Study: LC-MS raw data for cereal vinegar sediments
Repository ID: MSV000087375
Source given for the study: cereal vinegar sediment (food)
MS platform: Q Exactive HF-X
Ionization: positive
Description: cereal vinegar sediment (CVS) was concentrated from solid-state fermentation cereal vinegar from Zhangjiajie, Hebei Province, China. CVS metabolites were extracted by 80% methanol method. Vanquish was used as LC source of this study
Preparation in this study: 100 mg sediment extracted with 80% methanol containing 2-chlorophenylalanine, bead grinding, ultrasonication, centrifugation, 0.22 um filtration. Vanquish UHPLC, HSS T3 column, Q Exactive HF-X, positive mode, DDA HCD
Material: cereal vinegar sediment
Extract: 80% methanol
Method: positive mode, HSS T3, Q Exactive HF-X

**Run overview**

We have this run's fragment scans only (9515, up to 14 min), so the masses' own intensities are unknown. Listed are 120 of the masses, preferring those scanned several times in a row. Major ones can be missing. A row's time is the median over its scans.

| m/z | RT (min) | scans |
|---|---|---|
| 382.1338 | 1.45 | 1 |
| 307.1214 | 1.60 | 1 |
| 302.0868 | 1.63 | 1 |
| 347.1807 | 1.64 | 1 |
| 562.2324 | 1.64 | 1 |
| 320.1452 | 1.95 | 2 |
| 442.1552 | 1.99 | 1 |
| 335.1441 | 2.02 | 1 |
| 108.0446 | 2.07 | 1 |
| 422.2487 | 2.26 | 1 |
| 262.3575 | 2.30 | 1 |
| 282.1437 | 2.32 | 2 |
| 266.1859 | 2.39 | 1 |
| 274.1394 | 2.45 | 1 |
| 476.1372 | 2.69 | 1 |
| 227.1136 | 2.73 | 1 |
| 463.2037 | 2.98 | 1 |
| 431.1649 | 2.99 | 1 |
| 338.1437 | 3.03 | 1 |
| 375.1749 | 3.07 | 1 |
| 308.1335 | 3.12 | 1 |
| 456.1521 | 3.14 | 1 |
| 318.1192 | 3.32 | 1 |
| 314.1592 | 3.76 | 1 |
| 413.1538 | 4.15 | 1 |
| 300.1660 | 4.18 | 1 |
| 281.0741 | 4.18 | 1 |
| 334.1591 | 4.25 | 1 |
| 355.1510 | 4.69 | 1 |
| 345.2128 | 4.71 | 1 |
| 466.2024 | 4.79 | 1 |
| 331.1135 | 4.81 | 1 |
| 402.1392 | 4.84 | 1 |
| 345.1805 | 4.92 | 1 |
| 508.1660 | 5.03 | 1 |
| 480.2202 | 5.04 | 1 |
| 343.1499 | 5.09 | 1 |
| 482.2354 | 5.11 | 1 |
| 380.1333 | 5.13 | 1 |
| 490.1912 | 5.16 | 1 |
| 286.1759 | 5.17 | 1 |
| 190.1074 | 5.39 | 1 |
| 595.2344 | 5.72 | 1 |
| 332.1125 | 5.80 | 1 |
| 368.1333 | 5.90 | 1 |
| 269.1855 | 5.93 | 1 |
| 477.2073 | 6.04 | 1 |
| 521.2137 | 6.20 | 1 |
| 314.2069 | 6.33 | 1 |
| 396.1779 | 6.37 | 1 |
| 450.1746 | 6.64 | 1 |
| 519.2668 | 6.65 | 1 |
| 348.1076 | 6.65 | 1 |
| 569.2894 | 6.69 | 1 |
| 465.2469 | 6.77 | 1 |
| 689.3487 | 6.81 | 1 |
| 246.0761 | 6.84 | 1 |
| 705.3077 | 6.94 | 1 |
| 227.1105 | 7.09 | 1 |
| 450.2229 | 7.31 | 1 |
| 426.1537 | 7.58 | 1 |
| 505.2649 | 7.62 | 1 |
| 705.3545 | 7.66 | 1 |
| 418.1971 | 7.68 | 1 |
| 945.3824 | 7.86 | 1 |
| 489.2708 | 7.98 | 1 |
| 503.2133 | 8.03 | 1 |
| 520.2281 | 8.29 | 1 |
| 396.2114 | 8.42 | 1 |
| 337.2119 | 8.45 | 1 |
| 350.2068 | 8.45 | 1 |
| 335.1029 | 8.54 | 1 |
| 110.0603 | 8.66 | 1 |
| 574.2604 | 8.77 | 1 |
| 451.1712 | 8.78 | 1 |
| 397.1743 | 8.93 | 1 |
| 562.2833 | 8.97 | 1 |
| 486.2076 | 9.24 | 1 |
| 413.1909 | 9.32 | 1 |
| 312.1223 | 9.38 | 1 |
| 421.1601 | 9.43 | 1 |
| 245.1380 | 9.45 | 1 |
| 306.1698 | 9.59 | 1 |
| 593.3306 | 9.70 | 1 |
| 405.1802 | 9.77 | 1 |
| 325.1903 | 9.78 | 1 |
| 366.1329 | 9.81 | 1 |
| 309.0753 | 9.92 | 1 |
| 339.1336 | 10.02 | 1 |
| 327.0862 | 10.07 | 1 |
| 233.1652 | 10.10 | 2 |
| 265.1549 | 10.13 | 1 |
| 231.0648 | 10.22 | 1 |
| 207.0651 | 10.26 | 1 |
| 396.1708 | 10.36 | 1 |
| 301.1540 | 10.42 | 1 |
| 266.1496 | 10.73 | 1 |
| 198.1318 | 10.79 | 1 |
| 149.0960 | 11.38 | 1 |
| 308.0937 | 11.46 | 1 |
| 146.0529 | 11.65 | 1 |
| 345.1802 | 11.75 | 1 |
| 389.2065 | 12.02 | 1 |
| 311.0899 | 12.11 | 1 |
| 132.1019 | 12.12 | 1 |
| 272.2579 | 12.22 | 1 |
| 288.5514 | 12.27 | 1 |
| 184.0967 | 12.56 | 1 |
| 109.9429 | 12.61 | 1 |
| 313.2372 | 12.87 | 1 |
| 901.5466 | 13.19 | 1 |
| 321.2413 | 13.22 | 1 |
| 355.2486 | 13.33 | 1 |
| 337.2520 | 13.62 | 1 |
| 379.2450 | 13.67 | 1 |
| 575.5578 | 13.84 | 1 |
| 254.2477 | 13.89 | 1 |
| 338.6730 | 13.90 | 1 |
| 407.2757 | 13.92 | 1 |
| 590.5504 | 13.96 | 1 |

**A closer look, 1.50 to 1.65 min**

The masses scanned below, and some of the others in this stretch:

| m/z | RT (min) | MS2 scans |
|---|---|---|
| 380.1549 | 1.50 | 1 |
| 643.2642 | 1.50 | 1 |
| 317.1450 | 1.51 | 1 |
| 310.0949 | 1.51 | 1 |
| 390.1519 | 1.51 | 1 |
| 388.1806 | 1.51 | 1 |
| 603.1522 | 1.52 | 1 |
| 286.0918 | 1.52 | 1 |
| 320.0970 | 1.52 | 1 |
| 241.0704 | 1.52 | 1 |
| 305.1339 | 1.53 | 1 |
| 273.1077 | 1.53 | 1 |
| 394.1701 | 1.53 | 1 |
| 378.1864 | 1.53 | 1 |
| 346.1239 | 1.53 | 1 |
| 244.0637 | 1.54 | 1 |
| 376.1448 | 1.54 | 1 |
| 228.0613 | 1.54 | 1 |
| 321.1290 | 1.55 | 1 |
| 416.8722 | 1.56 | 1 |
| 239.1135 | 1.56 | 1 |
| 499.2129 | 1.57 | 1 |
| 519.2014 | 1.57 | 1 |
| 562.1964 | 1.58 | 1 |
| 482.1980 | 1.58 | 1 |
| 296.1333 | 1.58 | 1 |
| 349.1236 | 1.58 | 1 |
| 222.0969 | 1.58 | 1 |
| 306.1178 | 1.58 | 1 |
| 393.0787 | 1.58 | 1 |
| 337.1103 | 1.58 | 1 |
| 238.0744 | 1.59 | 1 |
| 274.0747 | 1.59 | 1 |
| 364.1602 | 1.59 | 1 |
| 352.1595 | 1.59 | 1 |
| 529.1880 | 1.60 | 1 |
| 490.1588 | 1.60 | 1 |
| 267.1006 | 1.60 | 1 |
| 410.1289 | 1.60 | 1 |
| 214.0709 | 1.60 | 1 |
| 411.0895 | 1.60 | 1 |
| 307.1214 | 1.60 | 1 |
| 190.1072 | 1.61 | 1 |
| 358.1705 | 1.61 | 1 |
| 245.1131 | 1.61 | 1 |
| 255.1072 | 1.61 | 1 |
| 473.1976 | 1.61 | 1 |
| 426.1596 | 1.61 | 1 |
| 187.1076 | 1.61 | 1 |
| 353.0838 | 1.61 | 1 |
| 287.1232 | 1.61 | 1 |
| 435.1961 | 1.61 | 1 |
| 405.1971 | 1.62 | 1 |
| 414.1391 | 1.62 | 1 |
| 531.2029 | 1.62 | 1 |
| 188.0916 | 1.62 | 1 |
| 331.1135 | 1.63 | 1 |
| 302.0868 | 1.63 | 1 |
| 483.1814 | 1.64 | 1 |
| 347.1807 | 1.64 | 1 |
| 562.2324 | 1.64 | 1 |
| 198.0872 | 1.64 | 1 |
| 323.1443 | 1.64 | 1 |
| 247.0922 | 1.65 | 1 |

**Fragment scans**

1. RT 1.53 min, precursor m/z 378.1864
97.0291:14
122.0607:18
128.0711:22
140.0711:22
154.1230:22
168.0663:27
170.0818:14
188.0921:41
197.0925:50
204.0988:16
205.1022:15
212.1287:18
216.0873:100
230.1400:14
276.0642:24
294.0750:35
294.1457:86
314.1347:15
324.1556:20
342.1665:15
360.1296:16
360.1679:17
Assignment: Mass differences fit 2 H2O to 342.1665, 3 H2O to 324.1556. Low-mass fragments fit 170.0818 C8H12NO3+, 168.0663 C8H10NO3+, 154.1230 C9H16NO+, 140.0711 C7H10NO2+, 128.0711 C6H10NO2+, 122.0607 C7H8NO+, 97.0291 C5H5O2+.

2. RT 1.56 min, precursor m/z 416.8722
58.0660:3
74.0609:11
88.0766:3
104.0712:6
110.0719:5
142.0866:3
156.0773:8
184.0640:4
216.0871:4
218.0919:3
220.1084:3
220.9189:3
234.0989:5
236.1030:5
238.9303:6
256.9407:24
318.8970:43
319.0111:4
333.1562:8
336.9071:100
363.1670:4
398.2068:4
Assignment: Mass differences fit HPO3 to 336.9071, H3PO4 to 318.8970. Low-mass fragments fit 156.0773 C6H10N3O2+, 104.0712 C4H10NO2+, 74.0609 C3H8NO+.

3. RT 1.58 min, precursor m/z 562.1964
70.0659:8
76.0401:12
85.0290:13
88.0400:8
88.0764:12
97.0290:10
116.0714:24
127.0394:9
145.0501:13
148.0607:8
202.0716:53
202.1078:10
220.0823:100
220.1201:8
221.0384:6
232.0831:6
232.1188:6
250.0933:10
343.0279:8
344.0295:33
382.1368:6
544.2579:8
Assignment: C20H36NO17+; most likely C20H35NO17 as [M+H]+. No structure assigned.
Assigned peaks:
- 70.0659: C4H8N+
- 76.0401: C2H6NO2+
- 85.0290: C4H5O2+
- 88.0400: C3H6NO2+
- 88.0764: C4H10NO+
- 97.0290: C5H5O2+
- 116.0714: C5H10NO2+
- 127.0394: C6H7O3+
- 145.0501: C6H9O4+
- 148.0607: C5H10NO4+
- 202.0716: C8H12NO5+
- 202.1078: C9H16NO4+
- 220.0823: C8H14NO6+
- 232.0831: C9H14NO6+
- 232.1188: C10H18NO5+
- 250.0933: C9H16NO7+
- 382.1368: C14H24NO11+

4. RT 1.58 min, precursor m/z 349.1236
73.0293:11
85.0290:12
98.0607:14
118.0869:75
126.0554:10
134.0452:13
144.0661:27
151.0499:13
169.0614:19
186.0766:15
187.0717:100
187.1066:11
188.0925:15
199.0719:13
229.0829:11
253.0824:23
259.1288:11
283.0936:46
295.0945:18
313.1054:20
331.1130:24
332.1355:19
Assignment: Best ion formula, uncertain: C13H21N2O9+.
Assigned peaks:
- 73.0293: C3H5O2+
- 85.0290: C4H5O2+
- 98.0607: C5H8NO+
- 118.0869: C5H12NO2+
- 126.0554: C6H8NO2+
- 134.0452: C4H8NO4+
- 144.0661: C6H10NO3+
- 151.0499: C7H7N2O2+
- 169.0614: C7H9N2O3+
- 186.0766: C8H12NO4+
- 187.0717: C7H11N2O4+
- 188.0925: C8H14NO4+
- 199.0719: C8H11N2O4+
- 229.0829: C9H13N2O5+
- 253.0824: C11H13N2O5+
- 283.0936: C12H15N2O6+
- 295.0945: C13H15N2O6+
- 313.1054: C13H17N2O7+

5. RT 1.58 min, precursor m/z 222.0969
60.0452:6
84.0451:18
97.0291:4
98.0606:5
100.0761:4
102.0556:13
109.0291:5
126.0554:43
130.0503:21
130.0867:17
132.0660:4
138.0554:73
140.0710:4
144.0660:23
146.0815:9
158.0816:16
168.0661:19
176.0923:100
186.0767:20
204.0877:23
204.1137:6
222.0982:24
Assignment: C8H16NO6+; most likely C8H15NO6 as [M+H]+. No structure assigned.
Assigned peaks:
- 60.0452: C2H6NO+
- 84.0451: C4H6NO+
- 98.0606: C5H8NO+
- 102.0556: C4H8NO2+
- 109.0291: C6H5O2+
- 126.0554: C6H8NO2+
- 130.0503: C5H8NO3+
- 130.0867: C6H12NO2+
- 132.0660: C5H10NO3+
- 138.0554: C7H8NO2+
- 140.0710: C7H10NO2+
- 144.0660: C6H10NO3+
- 146.0815: C6H12NO3+
- 158.0816: C7H12NO3+
- 168.0661: C8H10NO3+
- 176.0923: C7H14NO4+
- 186.0767: C8H12NO4+
- 204.0877: C8H14NO5+
- 222.0982: C8H16NO6+ precursor

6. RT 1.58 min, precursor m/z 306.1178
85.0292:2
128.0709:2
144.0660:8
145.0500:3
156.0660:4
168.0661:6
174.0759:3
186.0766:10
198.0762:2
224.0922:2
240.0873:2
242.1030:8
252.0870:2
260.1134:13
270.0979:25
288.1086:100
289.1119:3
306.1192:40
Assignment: The ion is C12H20NO8+.
Assigned peaks:
- 144.0660: C6H10NO3+
- 168.0661: C8H10NO3+
- 186.0766: C8H12NO4+
- 242.1030: C11H16NO5+
- 260.1134: C11H18NO6+
- 270.0979: C12H16NO6+
- 288.1086: C12H18NO7+
- 306.1192: C12H20NO8+ precursor

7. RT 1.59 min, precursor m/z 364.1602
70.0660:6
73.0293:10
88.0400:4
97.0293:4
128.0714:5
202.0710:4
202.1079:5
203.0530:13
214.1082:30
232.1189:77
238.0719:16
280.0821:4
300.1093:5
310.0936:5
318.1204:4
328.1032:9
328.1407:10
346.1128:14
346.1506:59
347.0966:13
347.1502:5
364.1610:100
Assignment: C15H26NO9+; most likely C15H25NO9 as [M+H]+. No structure assigned.
Assigned peaks:
- 70.0660: C4H8N+
- 73.0293: C3H5O2+
- 88.0400: C3H6NO2+
- 97.0293: C5H5O2+
- 128.0714: C6H10NO2+
- 202.0710: C8H12NO5+
- 202.1079: C9H16NO4+
- 214.1082: C10H16NO4+
- 232.1189: C10H18NO5+
- 280.0821: C13H14NO6+
- 300.1093: C13H18NO7+
- 318.1204: C13H20NO8+
- 328.1407: C15H22NO7+
- 346.1506: C15H24NO8+
- 364.1610: C15H26NO9+ precursor

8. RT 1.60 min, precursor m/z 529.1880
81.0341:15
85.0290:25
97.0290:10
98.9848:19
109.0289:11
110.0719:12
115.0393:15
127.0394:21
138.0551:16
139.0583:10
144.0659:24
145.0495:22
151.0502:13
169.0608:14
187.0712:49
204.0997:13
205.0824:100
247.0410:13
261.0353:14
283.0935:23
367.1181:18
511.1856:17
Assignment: C19H33N2O15+; most likely C19H32N2O15 as [M+H]+. No structure assigned. Likely class: Organooxygen compounds.
Assigned peaks:
- 81.0341: C5H5O+
- 85.0290: C4H5O2+
- 97.0290: C5H5O2+
- 109.0289: C6H5O2+
- 115.0393: C5H7O3+
- 127.0394: C6H7O3+
- 138.0551: C7H8NO2+
- 144.0659: C6H10NO3+
- 145.0495: C6H9O4+
- 151.0502: C7H7N2O2+
- 169.0608: C7H9N2O3+
- 187.0712: C7H11N2O4+
- 205.0824: C7H13N2O5+
- 283.0935: C12H15N2O6+

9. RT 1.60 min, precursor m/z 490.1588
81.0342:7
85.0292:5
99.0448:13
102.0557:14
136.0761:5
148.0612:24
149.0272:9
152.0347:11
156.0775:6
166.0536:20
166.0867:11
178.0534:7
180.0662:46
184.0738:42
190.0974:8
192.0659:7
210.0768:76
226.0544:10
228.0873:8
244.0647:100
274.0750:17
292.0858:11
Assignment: Mass differences fit C12H20O10 to 166.0536. Low-mass fragments fit 156.0775 C6H10N3O2+, 148.0612 C5H10NO4+, 136.0761 C8H10NO+, 102.0557 C4H8NO2+, 99.0448 C5H7O2+, 85.0292 C4H5O2+, 81.0342 C5H5O+.

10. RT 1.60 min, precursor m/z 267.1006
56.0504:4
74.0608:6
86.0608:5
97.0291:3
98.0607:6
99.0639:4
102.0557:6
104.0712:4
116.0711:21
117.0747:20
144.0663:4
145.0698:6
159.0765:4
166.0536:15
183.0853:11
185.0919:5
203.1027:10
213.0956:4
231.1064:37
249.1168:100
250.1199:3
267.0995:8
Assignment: Low-mass fragments fit 116.0711 C5H10NO2+, 102.0557 C4H8NO2+, 98.0607 C5H8NO+, 74.0608 C3H8NO+.

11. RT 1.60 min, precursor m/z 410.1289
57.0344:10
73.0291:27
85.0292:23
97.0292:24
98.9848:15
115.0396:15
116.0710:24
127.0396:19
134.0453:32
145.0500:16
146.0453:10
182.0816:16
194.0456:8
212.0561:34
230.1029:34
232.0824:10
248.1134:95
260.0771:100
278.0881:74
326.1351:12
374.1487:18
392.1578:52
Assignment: Best ion formula, uncertain: C15H24NO12+.
Assigned peaks:
- 57.0344: C3H5O+
- 73.0291: C3H5O2+
- 85.0292: C4H5O2+
- 97.0292: C5H5O2+
- 115.0396: C5H7O3+
- 116.0710: C5H10NO2+
- 127.0396: C6H7O3+
- 134.0453: C4H8NO4+
- 145.0500: C6H9O4+
- 146.0453: C5H8NO4+
- 182.0816: C9H12NO3+
- 194.0456: C9H8NO4+
- 212.0561: C9H10NO5+
- 230.1029: C10H16NO5+
- 232.0824: C9H14NO6+
- 248.1134: C10H18NO6+
- 260.0771: C10H14NO7+
- 278.0881: C10H16NO8+

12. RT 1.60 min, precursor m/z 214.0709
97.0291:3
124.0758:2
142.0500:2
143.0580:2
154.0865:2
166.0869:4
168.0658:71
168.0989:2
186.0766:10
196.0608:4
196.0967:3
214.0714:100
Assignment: The ion is C9H12NO5+.
Assigned peaks:
- 168.0658: C8H10NO3+
- 186.0766: C8H12NO4+
- 196.0608: C9H10NO4+
- 214.0714: C9H12NO5+ precursor

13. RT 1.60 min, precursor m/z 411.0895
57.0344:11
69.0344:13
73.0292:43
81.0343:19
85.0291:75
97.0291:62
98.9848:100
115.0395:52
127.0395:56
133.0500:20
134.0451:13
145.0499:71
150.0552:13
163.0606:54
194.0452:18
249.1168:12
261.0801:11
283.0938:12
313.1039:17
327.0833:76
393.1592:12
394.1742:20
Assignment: Low-mass fragments fit 127.0395 C6H7O3+, 115.0395 C5H7O3+, 97.0291 C5H5O2+, 85.0291 C4H5O2+, 81.0343 C5H5O+, 73.0292 C3H5O2+, 69.0344 C4H5O+, 57.0344 C3H5O+.

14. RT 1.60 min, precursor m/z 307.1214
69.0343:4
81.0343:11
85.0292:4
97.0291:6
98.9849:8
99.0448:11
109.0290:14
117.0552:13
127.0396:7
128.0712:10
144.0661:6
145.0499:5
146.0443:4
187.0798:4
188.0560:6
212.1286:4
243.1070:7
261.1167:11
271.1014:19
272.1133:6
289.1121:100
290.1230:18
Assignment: The ion is C12H20NO8+. What was isolated is the M+1 isotope of that ion.

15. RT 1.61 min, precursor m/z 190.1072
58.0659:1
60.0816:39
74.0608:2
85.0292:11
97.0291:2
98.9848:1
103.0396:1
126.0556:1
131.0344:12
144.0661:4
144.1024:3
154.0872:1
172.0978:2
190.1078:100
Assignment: The ion is C8H16NO4+.
Assigned peaks:
- 60.0816: C3H10N+
- 74.0608: C3H8NO+
- 85.0292: C4H5O2+
- 131.0344: C5H7O4+
- 144.0661: C6H10NO3+
- 144.1024: C7H14NO2+
- 172.0978: C8H14NO3+
- 190.1078: C8H16NO4+ precursor

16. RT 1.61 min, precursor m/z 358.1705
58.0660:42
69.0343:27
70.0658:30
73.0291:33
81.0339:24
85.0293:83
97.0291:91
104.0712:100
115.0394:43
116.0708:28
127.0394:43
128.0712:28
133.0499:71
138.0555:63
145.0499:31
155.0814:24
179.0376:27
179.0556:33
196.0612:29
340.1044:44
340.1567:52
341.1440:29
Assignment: Best ion formula, uncertain: C13H28NO10+.
Assigned peaks:
- 69.0343: C4H5O+
- 73.0291: C3H5O2+
- 81.0339: C5H5O+
- 85.0293: C4H5O2+
- 97.0291: C5H5O2+
- 115.0394: C5H7O3+
- 127.0394: C6H7O3+
- 133.0499: C5H9O4+
- 145.0499: C6H9O4+
- 179.0556: C6H11O6+
- 196.0612: C9H10NO4+

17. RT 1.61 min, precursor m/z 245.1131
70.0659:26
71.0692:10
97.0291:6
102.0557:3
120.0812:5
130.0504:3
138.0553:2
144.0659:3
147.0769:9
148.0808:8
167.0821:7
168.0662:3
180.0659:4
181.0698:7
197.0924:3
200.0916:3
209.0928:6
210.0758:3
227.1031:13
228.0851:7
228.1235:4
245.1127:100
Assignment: Mass differences fit H2O to 227.1031, 2 H2O to 209.0928. Low-mass fragments fit 168.0662 C8H10NO3+, 167.0821 C8H11N2O2+, 147.0769 C5H11N2O3+, 144.0659 C6H10NO3+, 138.0553 C7H8NO2+, 130.0504 C5H8NO3+, 120.0812 C8H10N+, 102.0557 C4H8NO2+, 97.0291 C5H5O2+, 70.0659 C4H8N+. Often a marker: 120.0812 (phenylalanine immonium), 70.0659 (proline immonium); isomers are possible.

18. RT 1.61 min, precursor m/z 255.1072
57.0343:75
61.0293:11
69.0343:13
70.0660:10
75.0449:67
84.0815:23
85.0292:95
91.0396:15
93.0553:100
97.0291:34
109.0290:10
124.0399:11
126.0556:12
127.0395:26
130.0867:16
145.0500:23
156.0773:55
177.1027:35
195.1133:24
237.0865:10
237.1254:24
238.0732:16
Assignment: Mass differences fit C6H10O5 to 93.0553, C6H12O6 to 75.0449. Low-mass fragments fit 156.0773 C6H10N3O2+, 130.0867 C6H12NO2+, 127.0395 C6H7O3+, 126.0556 C6H8NO2+, 109.0290 C6H5O2+, 97.0291 C5H5O2+, 93.0553 C3H9O3+, 91.0396 C3H7O3+, 85.0292 C4H5O2+, 75.0449 C3H7O2+, 70.0660 C4H8N+, 69.0343 C4H5O+, 57.0343 C3H5O+.

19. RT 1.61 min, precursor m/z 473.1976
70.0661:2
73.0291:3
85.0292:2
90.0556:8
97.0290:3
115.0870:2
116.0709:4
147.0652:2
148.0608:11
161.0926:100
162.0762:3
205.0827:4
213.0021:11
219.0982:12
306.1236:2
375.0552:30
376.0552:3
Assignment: Best ion formula, uncertain: C17H33N2O13+. Another ion of the same compound would help confirm this.
Assigned peaks:
- 90.0556: C3H8NO2+
- 116.0709: C5H10NO2+
- 148.0608: C5H10NO4+
- 161.0926: C6H13N2O3+
- 219.0982: C8H15N2O5+

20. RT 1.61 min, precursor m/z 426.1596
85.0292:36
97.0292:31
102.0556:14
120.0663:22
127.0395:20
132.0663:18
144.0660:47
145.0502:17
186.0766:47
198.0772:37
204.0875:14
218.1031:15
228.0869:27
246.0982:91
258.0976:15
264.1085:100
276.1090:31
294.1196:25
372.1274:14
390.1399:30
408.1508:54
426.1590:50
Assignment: Mass differences fit H2O to 408.1508, 2 H2O to 390.1399, C6H10O5 to 264.1085, C6H12O6 to 246.0982. Low-mass fragments fit 145.0502 C6H9O4+, 144.0660 C6H10NO3+, 132.0663 C5H10NO3+, 127.0395 C6H7O3+, 120.0663 C4H10NO3+, 102.0556 C4H8NO2+, 97.0292 C5H5O2+, 85.0292 C4H5O2+.

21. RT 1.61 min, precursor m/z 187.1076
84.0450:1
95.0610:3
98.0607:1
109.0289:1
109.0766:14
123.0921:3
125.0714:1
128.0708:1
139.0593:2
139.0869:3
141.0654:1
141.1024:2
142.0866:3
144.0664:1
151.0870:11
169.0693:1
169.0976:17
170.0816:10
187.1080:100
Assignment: C8H15N2O3+; most likely C8H14N2O3 as [M+H]+. No structure assigned. Likely class: Azoles.
Assigned peaks:
- 95.0610: C5H7N2+
- 98.0607: C5H8NO+
- 109.0766: C6H9N2+
- 123.0921: C7H11N2+
- 125.0714: C6H9N2O+
- 128.0708: C6H10NO2+
- 139.0869: C7H11N2O+
- 141.1024: C7H13N2O+
- 142.0866: C7H12NO2+
- 151.0870: C8H11N2O+
- 169.0976: C8H13N2O2+
- 170.0816: C8H12NO3+
- 187.1080: C8H15N2O3+ precursor

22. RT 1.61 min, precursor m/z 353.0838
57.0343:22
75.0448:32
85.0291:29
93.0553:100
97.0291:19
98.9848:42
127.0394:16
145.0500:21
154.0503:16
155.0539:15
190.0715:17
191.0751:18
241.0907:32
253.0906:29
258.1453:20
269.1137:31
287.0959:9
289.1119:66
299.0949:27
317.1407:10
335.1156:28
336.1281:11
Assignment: Best ion formula, uncertain: C14H18NaO9+.

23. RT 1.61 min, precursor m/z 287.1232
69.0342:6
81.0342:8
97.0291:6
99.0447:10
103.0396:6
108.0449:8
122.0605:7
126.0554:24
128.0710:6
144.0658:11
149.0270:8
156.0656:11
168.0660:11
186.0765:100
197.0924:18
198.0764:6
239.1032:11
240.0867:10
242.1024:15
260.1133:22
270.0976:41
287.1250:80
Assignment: The ion is C12H19N2O6+. Likely class: Carboxylic acids and derivatives.
Assigned peaks:
- 69.0342: C4H5O+
- 81.0342: C5H5O+
- 97.0291: C5H5O2+
- 99.0447: C5H7O2+
- 103.0396: C4H7O3+
- 108.0449: C6H6NO+
- 122.0605: C7H8NO+
- 126.0554: C6H8NO2+
- 128.0710: C6H10NO2+
- 144.0658: C6H10NO3+
- 156.0656: C7H10NO3+
- 168.0660: C8H10NO3+
- 186.0765: C8H12NO4+
- 197.0924: C9H13N2O3+
- 198.0764: C9H12NO4+
- 239.1032: C11H15N2O4+
- 242.1024: C11H16NO5+
- 260.1133: C11H18NO6+
- 270.0976: C12H16NO6+
- 287.1250: C12H19N2O6+ precursor

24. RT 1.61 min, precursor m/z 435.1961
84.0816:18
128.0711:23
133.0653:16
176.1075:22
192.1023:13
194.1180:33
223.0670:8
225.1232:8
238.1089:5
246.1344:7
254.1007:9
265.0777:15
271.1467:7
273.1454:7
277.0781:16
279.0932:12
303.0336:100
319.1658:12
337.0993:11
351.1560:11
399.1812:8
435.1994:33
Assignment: Low-mass fragments fit 128.0711 C6H10NO2+, 84.0816 C5H10N+. Often a marker: 84.0816 (lysine or pipecolate immonium); isomers are possible.

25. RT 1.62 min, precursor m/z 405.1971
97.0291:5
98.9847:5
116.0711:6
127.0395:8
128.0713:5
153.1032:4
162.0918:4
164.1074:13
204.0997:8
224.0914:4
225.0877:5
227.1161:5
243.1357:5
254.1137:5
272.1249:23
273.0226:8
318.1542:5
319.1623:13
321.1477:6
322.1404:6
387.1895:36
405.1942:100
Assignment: Mass differences fit H2O to 387.1895. Tentative formulas, best first: C16H29N4O8+ 0.56. If right, neutral C16H28N4O8, [M+H]+. If C16H29N4O8+: fragment formulas: 387.1895 C16H27N4O7+, 322.1404 C15H20N3O5+, 319.1623 C12H23N4O6+, 272.1249 C11H18N3O5+, 254.1137 C11H16N3O4+, 243.1357 C11H19N2O4+, 225.0877 C10H13N2O4+, 204.0997 C7H14N3O4+, 164.1074 C10H14NO+, 162.0918 C10H12NO+, 153.1032 C8H13N2O+, 128.0713 C6H10NO2+, 127.0395 C6H7O3+, 116.0711 C5H10NO2+, 97.0291 C5H5O2+.

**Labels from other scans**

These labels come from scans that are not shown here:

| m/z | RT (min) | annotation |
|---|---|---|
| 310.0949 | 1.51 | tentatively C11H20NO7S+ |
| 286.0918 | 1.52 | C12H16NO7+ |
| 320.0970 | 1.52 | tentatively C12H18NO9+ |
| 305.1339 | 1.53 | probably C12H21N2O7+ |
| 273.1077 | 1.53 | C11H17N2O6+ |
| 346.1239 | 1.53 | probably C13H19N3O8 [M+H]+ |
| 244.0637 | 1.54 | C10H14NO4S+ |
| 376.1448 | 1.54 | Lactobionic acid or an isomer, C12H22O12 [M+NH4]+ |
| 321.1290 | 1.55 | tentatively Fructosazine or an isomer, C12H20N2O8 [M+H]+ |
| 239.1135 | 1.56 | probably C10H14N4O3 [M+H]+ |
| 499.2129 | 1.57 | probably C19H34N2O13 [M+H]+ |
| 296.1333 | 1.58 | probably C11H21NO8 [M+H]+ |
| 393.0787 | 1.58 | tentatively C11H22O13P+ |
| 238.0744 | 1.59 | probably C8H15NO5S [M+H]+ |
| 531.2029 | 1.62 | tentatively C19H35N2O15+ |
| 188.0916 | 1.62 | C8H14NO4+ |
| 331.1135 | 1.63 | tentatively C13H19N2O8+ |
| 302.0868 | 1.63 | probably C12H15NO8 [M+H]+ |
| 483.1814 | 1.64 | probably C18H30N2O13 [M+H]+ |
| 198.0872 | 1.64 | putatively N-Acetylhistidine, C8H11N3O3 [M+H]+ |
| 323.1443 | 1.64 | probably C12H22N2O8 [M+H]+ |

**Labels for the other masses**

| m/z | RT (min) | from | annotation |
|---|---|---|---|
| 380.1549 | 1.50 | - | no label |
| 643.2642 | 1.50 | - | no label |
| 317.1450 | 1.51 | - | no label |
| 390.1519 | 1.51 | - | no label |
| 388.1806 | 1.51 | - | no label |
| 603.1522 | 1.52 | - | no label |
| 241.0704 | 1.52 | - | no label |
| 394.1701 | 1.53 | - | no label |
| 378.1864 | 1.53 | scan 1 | no label |
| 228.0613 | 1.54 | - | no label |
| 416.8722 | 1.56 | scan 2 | no label |
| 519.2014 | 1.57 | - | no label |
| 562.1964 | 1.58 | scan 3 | probably C20H35NO17 [M+H]+ |
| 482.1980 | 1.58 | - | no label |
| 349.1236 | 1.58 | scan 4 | tentatively C13H21N2O9+ |
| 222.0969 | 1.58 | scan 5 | probably C8H15NO6 [M+H]+ |
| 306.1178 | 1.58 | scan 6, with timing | probably [M+H-NH3]+ of the molecule that gives 323.1443 (C12H22N2O8) |
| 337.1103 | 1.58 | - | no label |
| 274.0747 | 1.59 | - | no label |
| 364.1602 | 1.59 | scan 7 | probably C15H25NO9 [M+H]+ |
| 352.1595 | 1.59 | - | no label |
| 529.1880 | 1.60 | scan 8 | probably C19H32N2O15 [M+H]+ |
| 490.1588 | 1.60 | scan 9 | no label |
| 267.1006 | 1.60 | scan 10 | no label |
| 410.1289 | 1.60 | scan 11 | tentatively C15H24NO12+ |
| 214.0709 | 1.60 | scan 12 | C9H12NO5+ |
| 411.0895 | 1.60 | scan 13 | no label |
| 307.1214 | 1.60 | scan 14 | perhaps an isotope peak of C12H20NO8+ |
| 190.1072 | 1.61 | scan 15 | C8H16NO4+ |
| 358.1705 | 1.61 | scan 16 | tentatively C13H28NO10+ |
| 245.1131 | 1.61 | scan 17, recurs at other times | no label (perhaps background, or a peak's tail) |
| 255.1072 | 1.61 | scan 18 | no label |
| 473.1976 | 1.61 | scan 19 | tentatively C17H33N2O13+ |
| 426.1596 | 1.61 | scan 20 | no label |
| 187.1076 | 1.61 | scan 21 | probably C8H14N2O3 [M+H]+ |
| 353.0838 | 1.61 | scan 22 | tentatively C14H18NaO9+ |
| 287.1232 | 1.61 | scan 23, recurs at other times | C12H19N2O6+ (perhaps background, or a peak's tail) |
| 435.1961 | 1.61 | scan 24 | no label |
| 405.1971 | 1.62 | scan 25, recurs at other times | no label (perhaps background, or a peak's tail) |
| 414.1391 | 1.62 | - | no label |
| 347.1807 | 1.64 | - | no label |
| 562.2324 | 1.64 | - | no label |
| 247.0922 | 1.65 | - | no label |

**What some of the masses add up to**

- At 1.64 min, 2 masses probably come from one molecule, C12H22N2O8: 323.1443 [M+H]+ and 306.1178 [M+H-NH3]+.